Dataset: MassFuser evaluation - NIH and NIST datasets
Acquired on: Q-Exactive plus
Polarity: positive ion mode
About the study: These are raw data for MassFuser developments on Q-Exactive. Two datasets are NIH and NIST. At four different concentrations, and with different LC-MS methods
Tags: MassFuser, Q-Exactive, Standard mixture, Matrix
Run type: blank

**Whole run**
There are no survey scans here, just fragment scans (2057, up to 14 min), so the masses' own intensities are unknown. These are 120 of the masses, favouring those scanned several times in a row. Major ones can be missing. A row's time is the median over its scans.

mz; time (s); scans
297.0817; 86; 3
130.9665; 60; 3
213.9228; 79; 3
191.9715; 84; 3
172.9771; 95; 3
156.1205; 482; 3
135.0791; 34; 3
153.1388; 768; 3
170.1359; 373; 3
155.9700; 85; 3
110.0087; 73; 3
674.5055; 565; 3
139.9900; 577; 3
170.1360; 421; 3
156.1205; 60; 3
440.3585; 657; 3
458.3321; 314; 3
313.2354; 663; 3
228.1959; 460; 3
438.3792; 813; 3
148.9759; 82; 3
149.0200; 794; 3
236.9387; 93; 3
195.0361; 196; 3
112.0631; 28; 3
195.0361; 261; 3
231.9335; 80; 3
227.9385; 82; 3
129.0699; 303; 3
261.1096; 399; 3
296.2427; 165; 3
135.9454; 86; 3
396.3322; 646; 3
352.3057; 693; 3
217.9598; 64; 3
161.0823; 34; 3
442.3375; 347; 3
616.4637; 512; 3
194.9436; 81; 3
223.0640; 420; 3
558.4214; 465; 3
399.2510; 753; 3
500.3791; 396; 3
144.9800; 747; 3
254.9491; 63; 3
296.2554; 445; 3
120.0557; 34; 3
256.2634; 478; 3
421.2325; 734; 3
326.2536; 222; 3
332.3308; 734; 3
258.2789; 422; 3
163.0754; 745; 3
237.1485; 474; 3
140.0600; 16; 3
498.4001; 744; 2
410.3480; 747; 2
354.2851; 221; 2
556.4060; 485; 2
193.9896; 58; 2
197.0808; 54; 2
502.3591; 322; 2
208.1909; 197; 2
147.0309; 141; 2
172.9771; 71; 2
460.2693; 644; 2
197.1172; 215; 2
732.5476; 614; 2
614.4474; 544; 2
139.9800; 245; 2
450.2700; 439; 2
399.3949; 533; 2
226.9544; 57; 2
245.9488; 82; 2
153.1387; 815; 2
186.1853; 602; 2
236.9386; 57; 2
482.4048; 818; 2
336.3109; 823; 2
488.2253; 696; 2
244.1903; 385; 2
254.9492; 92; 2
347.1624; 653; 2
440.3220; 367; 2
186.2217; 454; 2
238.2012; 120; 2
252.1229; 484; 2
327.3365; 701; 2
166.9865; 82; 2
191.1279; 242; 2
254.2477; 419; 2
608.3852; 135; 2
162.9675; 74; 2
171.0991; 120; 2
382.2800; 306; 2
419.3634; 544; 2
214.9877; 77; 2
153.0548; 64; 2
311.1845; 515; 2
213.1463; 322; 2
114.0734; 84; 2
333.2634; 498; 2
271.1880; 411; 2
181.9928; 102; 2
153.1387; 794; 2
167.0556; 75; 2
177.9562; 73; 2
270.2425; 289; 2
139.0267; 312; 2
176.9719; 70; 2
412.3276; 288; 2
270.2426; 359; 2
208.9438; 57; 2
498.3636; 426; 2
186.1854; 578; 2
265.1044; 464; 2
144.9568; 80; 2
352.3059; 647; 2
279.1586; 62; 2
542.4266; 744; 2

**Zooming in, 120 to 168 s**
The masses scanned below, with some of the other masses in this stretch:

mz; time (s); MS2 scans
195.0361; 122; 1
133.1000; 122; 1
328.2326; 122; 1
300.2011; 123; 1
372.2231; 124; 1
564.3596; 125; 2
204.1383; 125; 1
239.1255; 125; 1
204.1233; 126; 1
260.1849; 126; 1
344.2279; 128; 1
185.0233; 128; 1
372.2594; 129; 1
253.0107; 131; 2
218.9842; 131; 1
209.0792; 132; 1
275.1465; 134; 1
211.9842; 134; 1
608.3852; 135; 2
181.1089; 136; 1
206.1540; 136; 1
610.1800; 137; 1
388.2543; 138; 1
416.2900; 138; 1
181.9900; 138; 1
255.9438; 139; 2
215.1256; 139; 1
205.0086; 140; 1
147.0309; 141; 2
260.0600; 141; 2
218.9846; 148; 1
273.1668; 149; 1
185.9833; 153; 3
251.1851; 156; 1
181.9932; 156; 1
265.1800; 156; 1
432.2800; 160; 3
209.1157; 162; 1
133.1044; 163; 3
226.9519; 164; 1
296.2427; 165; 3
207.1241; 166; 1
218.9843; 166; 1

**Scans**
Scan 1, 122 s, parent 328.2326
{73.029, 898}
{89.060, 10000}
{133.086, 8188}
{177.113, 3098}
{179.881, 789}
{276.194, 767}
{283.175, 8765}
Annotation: [M+NH4]+ of C14H30O7; best candidate, uncertain: CCOCCOCCOCCOCCOCCOCCO. Class: Organooxygen compounds.
Chance of each structure for C14H30O7 [M+NH4]+: CCOCCOCCOCCOCCOCCOCCO: 0.62; something else: 0.38
Peak formulas, by exact mass: 283.175: C12H27O7+ (C2H7N lost); 177.113: C8H17O4+; 133.086: C6H13O3+; 89.060: C4H9O2+; 73.029: C3H5O2+

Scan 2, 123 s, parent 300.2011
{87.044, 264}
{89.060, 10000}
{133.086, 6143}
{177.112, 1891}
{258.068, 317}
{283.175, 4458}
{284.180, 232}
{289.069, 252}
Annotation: [M+NH4]+ of C12H26O7: Hexaethylene glycol, OCCOCCOCCOCCOCCOCCO. Class: Organooxygen compounds.
Chance of each structure for C12H26O7 [M+NH4]+: Hexaethylene glycol, OCCOCCOCCOCCOCCOCCO: 0.94; something else: 0.06
Peak formulas, by exact mass: 283.175: C12H27O7+ (NH3 lost); 133.086: C6H13O3+ from *CCOCCOCCO; 89.060: C4H9O2+ from *CCOCCO

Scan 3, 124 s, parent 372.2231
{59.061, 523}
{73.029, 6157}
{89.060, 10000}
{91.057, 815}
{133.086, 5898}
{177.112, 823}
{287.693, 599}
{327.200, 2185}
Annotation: Likely formula C15H30O9 ([M+NH4]+, ion C15H34NO9+). Class: Carboxylic acids and derivatives.
Chance of each structure for C15H30O9 [M+NH4]+: O=COCCOCCOCCOCCOCCOCCOCCO (in silico): 0.22; O=C(O)CCOCCOCCOCCOCCOCCOCCO: 0.05; something else: 0.73
Peak formulas, by exact mass: 327.200: C14H31O8+ (CH3NO lost); 177.112: C8H17O4+; 133.086: C6H13O3+; 89.060: C4H9O2+; 73.029: C3H5O2+

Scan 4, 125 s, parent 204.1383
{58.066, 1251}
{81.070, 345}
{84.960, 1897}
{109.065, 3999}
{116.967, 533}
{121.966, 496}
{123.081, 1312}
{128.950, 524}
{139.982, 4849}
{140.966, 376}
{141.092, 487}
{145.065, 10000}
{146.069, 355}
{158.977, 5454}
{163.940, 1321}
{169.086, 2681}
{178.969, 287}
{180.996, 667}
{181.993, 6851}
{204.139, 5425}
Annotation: Best ion formula, uncertain: C13H18NO+. Much of the strong signal is not assigned to this ion.

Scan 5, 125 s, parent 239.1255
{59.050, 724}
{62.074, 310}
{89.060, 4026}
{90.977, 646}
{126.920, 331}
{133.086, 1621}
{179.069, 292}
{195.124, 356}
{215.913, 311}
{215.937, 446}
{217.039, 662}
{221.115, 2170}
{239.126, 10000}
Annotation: Likely formula C11H20O4 ([M+Na]+, ion C11H20NaO4+).
Peak formulas, by exact mass: 239.126: C11H20NaO4+ precursor; 221.115: C11H18NaO3+ (H2O lost); 179.069: C8H12NaO3+ (C3H8O lost); 133.086: C6H13O3+; 89.060: C4H9O2+; 59.050: C3H7O+

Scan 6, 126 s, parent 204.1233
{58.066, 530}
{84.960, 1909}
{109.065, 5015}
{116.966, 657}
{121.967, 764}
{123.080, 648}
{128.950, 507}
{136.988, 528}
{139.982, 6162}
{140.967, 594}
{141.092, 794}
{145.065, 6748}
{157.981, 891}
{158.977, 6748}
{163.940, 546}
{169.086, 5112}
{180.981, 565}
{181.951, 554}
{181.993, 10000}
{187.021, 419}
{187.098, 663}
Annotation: Best ion formula, uncertain: C9H18NO4+. Much of the strong signal is not assigned to this ion.

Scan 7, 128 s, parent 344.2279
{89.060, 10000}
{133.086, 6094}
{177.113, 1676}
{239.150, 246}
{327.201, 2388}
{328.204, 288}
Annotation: heptaethylene glycol, OCCOCCOCCOCCOCCOCCOCCO or a close isomer (C14H30O8, [M+NH4]+). Class: Organooxygen compounds.
Chance of each structure for C14H30O8 [M+NH4]+: heptaethylene glycol, OCCOCCOCCOCCOCCOCCOCCO: 0.48; something else: 0.52
Peak formulas, by exact mass: 327.201: C14H31O8+ (NH3 lost); 177.113: C8H17O4+; 133.086: C6H13O3+; 89.060: C4H9O2+

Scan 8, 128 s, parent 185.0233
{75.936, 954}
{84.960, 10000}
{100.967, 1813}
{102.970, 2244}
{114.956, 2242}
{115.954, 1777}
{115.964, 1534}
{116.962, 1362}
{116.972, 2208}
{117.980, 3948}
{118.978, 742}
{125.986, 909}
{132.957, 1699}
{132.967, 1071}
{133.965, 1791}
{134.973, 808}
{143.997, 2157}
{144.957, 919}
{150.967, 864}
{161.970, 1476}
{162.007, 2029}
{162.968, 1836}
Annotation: Likely inorganic or metal-containing ion.

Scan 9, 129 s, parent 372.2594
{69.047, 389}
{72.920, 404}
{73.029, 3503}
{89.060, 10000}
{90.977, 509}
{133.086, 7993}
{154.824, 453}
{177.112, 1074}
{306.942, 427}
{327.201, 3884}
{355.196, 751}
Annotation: Likely formula C16H34O8 ([M+NH4]+, ion C16H38NO8+). Class: Organooxygen compounds.
Peak formulas, by exact mass: 327.201: C14H31O8+ (C2H7N lost); 177.112: C8H17O4+; 133.086: C6H13O3+; 89.060: C4H9O2+; 73.029: C3H5O2+

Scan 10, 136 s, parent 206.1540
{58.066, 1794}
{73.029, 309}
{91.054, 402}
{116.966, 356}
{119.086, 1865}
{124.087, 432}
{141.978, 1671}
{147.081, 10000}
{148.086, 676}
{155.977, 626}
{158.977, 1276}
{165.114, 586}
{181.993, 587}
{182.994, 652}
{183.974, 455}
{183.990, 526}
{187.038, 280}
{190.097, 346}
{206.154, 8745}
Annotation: Best ion formula, uncertain: C13H20NO+. The call may need more than this one scan.
Peak formulas, by exact mass: 206.154: C13H20NO+ precursor; 147.081: C10H11O+ (C3H9N lost); 119.086: C9H11+ (C4H9NO lost); 91.054: C7H7+; 58.066: C3H8N+

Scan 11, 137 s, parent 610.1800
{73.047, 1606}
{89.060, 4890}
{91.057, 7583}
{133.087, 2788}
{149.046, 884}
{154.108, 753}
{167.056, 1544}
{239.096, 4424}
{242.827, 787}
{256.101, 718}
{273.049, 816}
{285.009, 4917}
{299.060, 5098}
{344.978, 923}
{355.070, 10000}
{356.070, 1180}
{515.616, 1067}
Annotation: Likely siloxane background ion.

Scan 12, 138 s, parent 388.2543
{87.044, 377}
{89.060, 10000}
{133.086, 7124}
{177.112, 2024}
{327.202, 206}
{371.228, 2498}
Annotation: Octaethylene glycol, OCCOCCOCCOCCOCCOCCOCCOCCO or a close isomer (C16H34O9, [M+NH4]+). Class: Organooxygen compounds.
Chance of each structure for C16H34O9 [M+NH4]+: Octaethylene glycol, OCCOCCOCCOCCOCCOCCOCCOCCO: 0.45; something else: 0.55
Peak formulas, by exact mass: 371.228: C16H35O9+ (NH3 lost); 177.112: C8H17O4+; 133.086: C6H13O3+; 89.060: C4H9O2+

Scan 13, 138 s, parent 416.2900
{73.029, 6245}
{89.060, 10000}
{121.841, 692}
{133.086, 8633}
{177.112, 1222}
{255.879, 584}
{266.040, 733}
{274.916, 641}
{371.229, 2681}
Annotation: Not annotated.

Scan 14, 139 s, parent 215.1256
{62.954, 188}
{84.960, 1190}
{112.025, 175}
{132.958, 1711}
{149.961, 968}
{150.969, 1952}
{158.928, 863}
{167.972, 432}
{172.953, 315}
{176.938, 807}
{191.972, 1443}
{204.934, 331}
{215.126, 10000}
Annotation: Likely inorganic or metal-containing ion.

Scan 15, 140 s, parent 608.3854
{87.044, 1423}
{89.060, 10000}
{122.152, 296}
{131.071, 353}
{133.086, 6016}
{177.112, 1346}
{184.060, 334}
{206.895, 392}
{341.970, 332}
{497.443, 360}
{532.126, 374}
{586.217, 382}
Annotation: [M+NH4]+ of C26H54O14; best candidate, uncertain: HO-PEG13-OH, OCCOCCOCCOCCOCCOCCOCCOCCOCCOCCOCCOCCOCCO. Class: Organooxygen compounds.
Chance of each structure for C26H54O14 [M+NH4]+: HO-PEG13-OH, OCCOCCOCCOCCOCCOCCOCCOCCOCCOCCOCCOCCOCCO: 0.64; something else: 0.36
Peak formulas, by exact mass: 177.112: C8H17O4+; 133.086: C6H13O3+; 89.060: C4H9O2+; 87.044: C4H7O2+

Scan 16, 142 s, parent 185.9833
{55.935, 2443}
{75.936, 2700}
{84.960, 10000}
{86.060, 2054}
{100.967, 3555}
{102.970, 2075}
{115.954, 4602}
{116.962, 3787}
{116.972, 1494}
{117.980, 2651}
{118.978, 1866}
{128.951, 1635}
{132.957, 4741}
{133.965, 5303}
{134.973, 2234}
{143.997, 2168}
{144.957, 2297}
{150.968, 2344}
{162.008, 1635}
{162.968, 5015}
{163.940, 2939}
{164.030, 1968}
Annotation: Likely inorganic or metal-containing ion.

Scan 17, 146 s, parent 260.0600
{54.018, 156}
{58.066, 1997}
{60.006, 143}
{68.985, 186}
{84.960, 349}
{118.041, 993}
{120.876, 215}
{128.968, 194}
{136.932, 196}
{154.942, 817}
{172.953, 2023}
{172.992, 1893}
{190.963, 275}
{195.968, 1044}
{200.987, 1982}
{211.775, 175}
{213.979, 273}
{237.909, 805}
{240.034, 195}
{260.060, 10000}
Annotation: Ion formula C12H16Cl2NO+; adduct and structure open.
Chance of each structure for C12H16Cl2NO [M]+: C[N+](C)(C)Cc1ccc(C(=O)C(Cl)Cl)cc1 (in silico): 0.11; CC(C(=O)c1ccc(Cl)c(Cl)c1)[N+](C)(C)C (in silico): 0.05; something else: 0.84
Peak formulas, by exact mass: 260.060: C12H16Cl2NO+ precursor; 200.987: C9H7Cl2O+ (C3H9N lost); 172.992: C8H7Cl2+ (C4H9NO lost); 118.041: C5H9ClN+; 84.960: CH3Cl2+; 58.066: C3H8N+

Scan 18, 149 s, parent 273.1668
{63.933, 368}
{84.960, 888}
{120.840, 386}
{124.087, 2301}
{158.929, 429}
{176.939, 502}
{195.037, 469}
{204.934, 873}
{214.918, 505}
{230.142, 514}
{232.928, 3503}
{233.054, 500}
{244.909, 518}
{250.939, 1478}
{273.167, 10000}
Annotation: Likely inorganic or metal-containing ion.

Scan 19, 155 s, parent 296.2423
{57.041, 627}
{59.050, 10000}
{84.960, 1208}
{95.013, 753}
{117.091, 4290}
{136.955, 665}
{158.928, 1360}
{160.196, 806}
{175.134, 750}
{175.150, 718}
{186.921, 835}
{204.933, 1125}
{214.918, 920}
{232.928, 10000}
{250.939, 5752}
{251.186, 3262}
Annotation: Likely formula C14H30O5 ([M+NH4]+, ion C14H34NO5+). Much of the strong signal is not assigned to this ion.

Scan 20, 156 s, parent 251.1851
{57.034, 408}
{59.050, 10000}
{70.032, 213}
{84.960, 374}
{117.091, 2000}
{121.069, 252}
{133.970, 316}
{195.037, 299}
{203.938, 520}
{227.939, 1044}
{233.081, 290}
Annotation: [M+H]+ of C12H26O5; best candidate, uncertain: Tetrapropylene glycol, CC(O)COC(C)COC(C)COC(C)CO. Class: Organooxygen compounds.
Chance of each structure for C12H26O5 [M+H]+: Tetrapropylene glycol, CC(O)COC(C)COC(C)COC(C)CO: 0.55; CC(O)COC(C)COCC(C)OCC(C)O: 0.04; something else: 0.41
Peak formulas, by exact mass: 117.091: C6H13O2+; 59.050: C3H7O+; 57.034: C3H5O+

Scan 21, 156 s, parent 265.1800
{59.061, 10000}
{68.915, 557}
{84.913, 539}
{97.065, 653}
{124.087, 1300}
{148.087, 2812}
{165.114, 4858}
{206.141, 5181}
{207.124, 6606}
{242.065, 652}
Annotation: Unknown.

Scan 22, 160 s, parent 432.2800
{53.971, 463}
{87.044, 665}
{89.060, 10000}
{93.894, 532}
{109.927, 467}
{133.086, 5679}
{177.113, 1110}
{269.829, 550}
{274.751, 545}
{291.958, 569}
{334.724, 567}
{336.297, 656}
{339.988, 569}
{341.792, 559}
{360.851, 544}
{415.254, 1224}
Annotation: Nonaethylene glycol, OCCOCCOCCOCCOCCOCCOCCOCCOCCO or a close isomer (C18H38O10, [M+NH4]+). Class: Organooxygen compounds.
Chance of each structure for C18H38O10 [M+NH4]+: Nonaethylene glycol, OCCOCCOCCOCCOCCOCCOCCOCCOCCO: 0.42; something else: 0.58
Peak formulas, by exact mass: 415.254: C18H39O10+ (NH3 lost); 177.113: C8H17O4+; 133.086: C6H13O3+; 89.060: C4H9O2+; 87.044: C4H7O2+

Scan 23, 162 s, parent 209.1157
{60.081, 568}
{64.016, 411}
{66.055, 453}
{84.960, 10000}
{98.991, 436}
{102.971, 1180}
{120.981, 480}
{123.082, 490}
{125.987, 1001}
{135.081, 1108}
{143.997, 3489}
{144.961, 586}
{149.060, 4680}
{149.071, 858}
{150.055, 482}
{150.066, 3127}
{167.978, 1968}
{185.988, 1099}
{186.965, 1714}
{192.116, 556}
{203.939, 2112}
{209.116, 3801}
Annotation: Unassigned.

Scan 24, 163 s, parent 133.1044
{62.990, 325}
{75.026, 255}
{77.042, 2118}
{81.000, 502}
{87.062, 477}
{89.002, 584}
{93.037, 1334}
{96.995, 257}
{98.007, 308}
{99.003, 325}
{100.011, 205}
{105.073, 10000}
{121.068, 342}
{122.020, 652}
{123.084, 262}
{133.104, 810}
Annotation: Likely formula C7H16S ([M+H]+, ion C7H17S+). Class: Thiols.
Chance of each structure for C7H16S [M+H]+: Heptane-1-thiol, CCCCCCCS: 0.26; something else: 0.74
Peak formulas, by exact mass: 133.104: C7H17S+ precursor; 105.073: C5H13S+ (C2H4 lost); 77.042: C3H9S+ (C4H8 lost)

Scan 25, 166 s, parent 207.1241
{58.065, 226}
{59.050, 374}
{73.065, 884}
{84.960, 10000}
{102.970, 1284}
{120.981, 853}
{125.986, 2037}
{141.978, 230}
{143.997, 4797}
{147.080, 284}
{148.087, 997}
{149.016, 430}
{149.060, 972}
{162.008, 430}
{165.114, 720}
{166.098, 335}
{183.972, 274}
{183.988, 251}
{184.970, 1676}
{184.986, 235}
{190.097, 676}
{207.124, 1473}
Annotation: Best ion formula, uncertain: C10H15N4O+. The call may need more than this one scan. Much of the strong signal is not assigned to this ion.

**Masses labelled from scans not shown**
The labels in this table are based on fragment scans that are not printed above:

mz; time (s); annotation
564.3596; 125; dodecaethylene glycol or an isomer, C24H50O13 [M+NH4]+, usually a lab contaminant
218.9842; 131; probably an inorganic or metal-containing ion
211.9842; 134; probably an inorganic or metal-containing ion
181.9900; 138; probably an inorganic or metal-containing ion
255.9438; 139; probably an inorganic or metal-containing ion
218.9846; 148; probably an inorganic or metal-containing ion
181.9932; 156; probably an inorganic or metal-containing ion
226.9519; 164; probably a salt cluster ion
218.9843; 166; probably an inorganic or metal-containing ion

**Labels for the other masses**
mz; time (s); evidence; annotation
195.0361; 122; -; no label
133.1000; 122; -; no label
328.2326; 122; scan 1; tentatively CCOCCOCCOCCOCCOCCOCCO, C14H30O7 [M+NH4]+, usually a lab contaminant
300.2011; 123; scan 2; Hexaethylene glycol, C12H26O7 [M+NH4]+, usually a lab contaminant
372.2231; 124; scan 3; probably C15H30O9 [M+NH4]+
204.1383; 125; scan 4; tentatively C13H18NO+ (the spectrum may be mixed)
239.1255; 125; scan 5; probably C11H20O4 [M+Na]+
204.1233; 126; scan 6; tentatively C9H18NO4+ (the spectrum may be mixed)
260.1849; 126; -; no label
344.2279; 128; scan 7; heptaethylene glycol or an isomer, C14H30O8 [M+NH4]+, usually a lab contaminant
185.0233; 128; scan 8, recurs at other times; probably an inorganic or metal-containing ion (perhaps background, or a peak's tail)
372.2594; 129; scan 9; probably C16H34O8 [M+NH4]+
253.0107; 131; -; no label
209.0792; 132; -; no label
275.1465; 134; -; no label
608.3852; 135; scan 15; tentatively HO-PEG13-OH, C26H54O14 [M+NH4]+, usually a lab contaminant
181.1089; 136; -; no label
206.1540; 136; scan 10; tentatively C13H20NO+
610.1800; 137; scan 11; probably a siloxane background ion
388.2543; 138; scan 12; Octaethylene glycol or an isomer, C16H34O9 [M+NH4]+, usually a lab contaminant
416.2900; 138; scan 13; no label
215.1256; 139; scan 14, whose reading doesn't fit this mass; no label
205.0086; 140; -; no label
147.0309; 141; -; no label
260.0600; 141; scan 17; C12H16Cl2NO+
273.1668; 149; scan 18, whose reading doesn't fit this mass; no label
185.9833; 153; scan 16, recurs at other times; probably an inorganic or metal-containing ion (perhaps background, or a peak's tail)
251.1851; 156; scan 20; tentatively Tetrapropylene glycol, C12H26O5 [M+H]+, usually a lab contaminant
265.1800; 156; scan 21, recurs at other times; no label (perhaps background, or a peak's tail)
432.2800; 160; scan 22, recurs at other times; Nonaethylene glycol or an isomer, C18H38O10 [M+NH4]+, usually a lab contaminant (perhaps background, or a peak's tail)
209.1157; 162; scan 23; no label
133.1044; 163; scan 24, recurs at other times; probably C7H16S [M+H]+ (perhaps background, or a peak's tail)
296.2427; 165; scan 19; probably C14H30O5 [M+NH4]+ (the spectrum may be mixed)
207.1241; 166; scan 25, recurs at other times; tentatively C10H15N4O+ (the spectrum may be mixed) (perhaps background, or a peak's tail)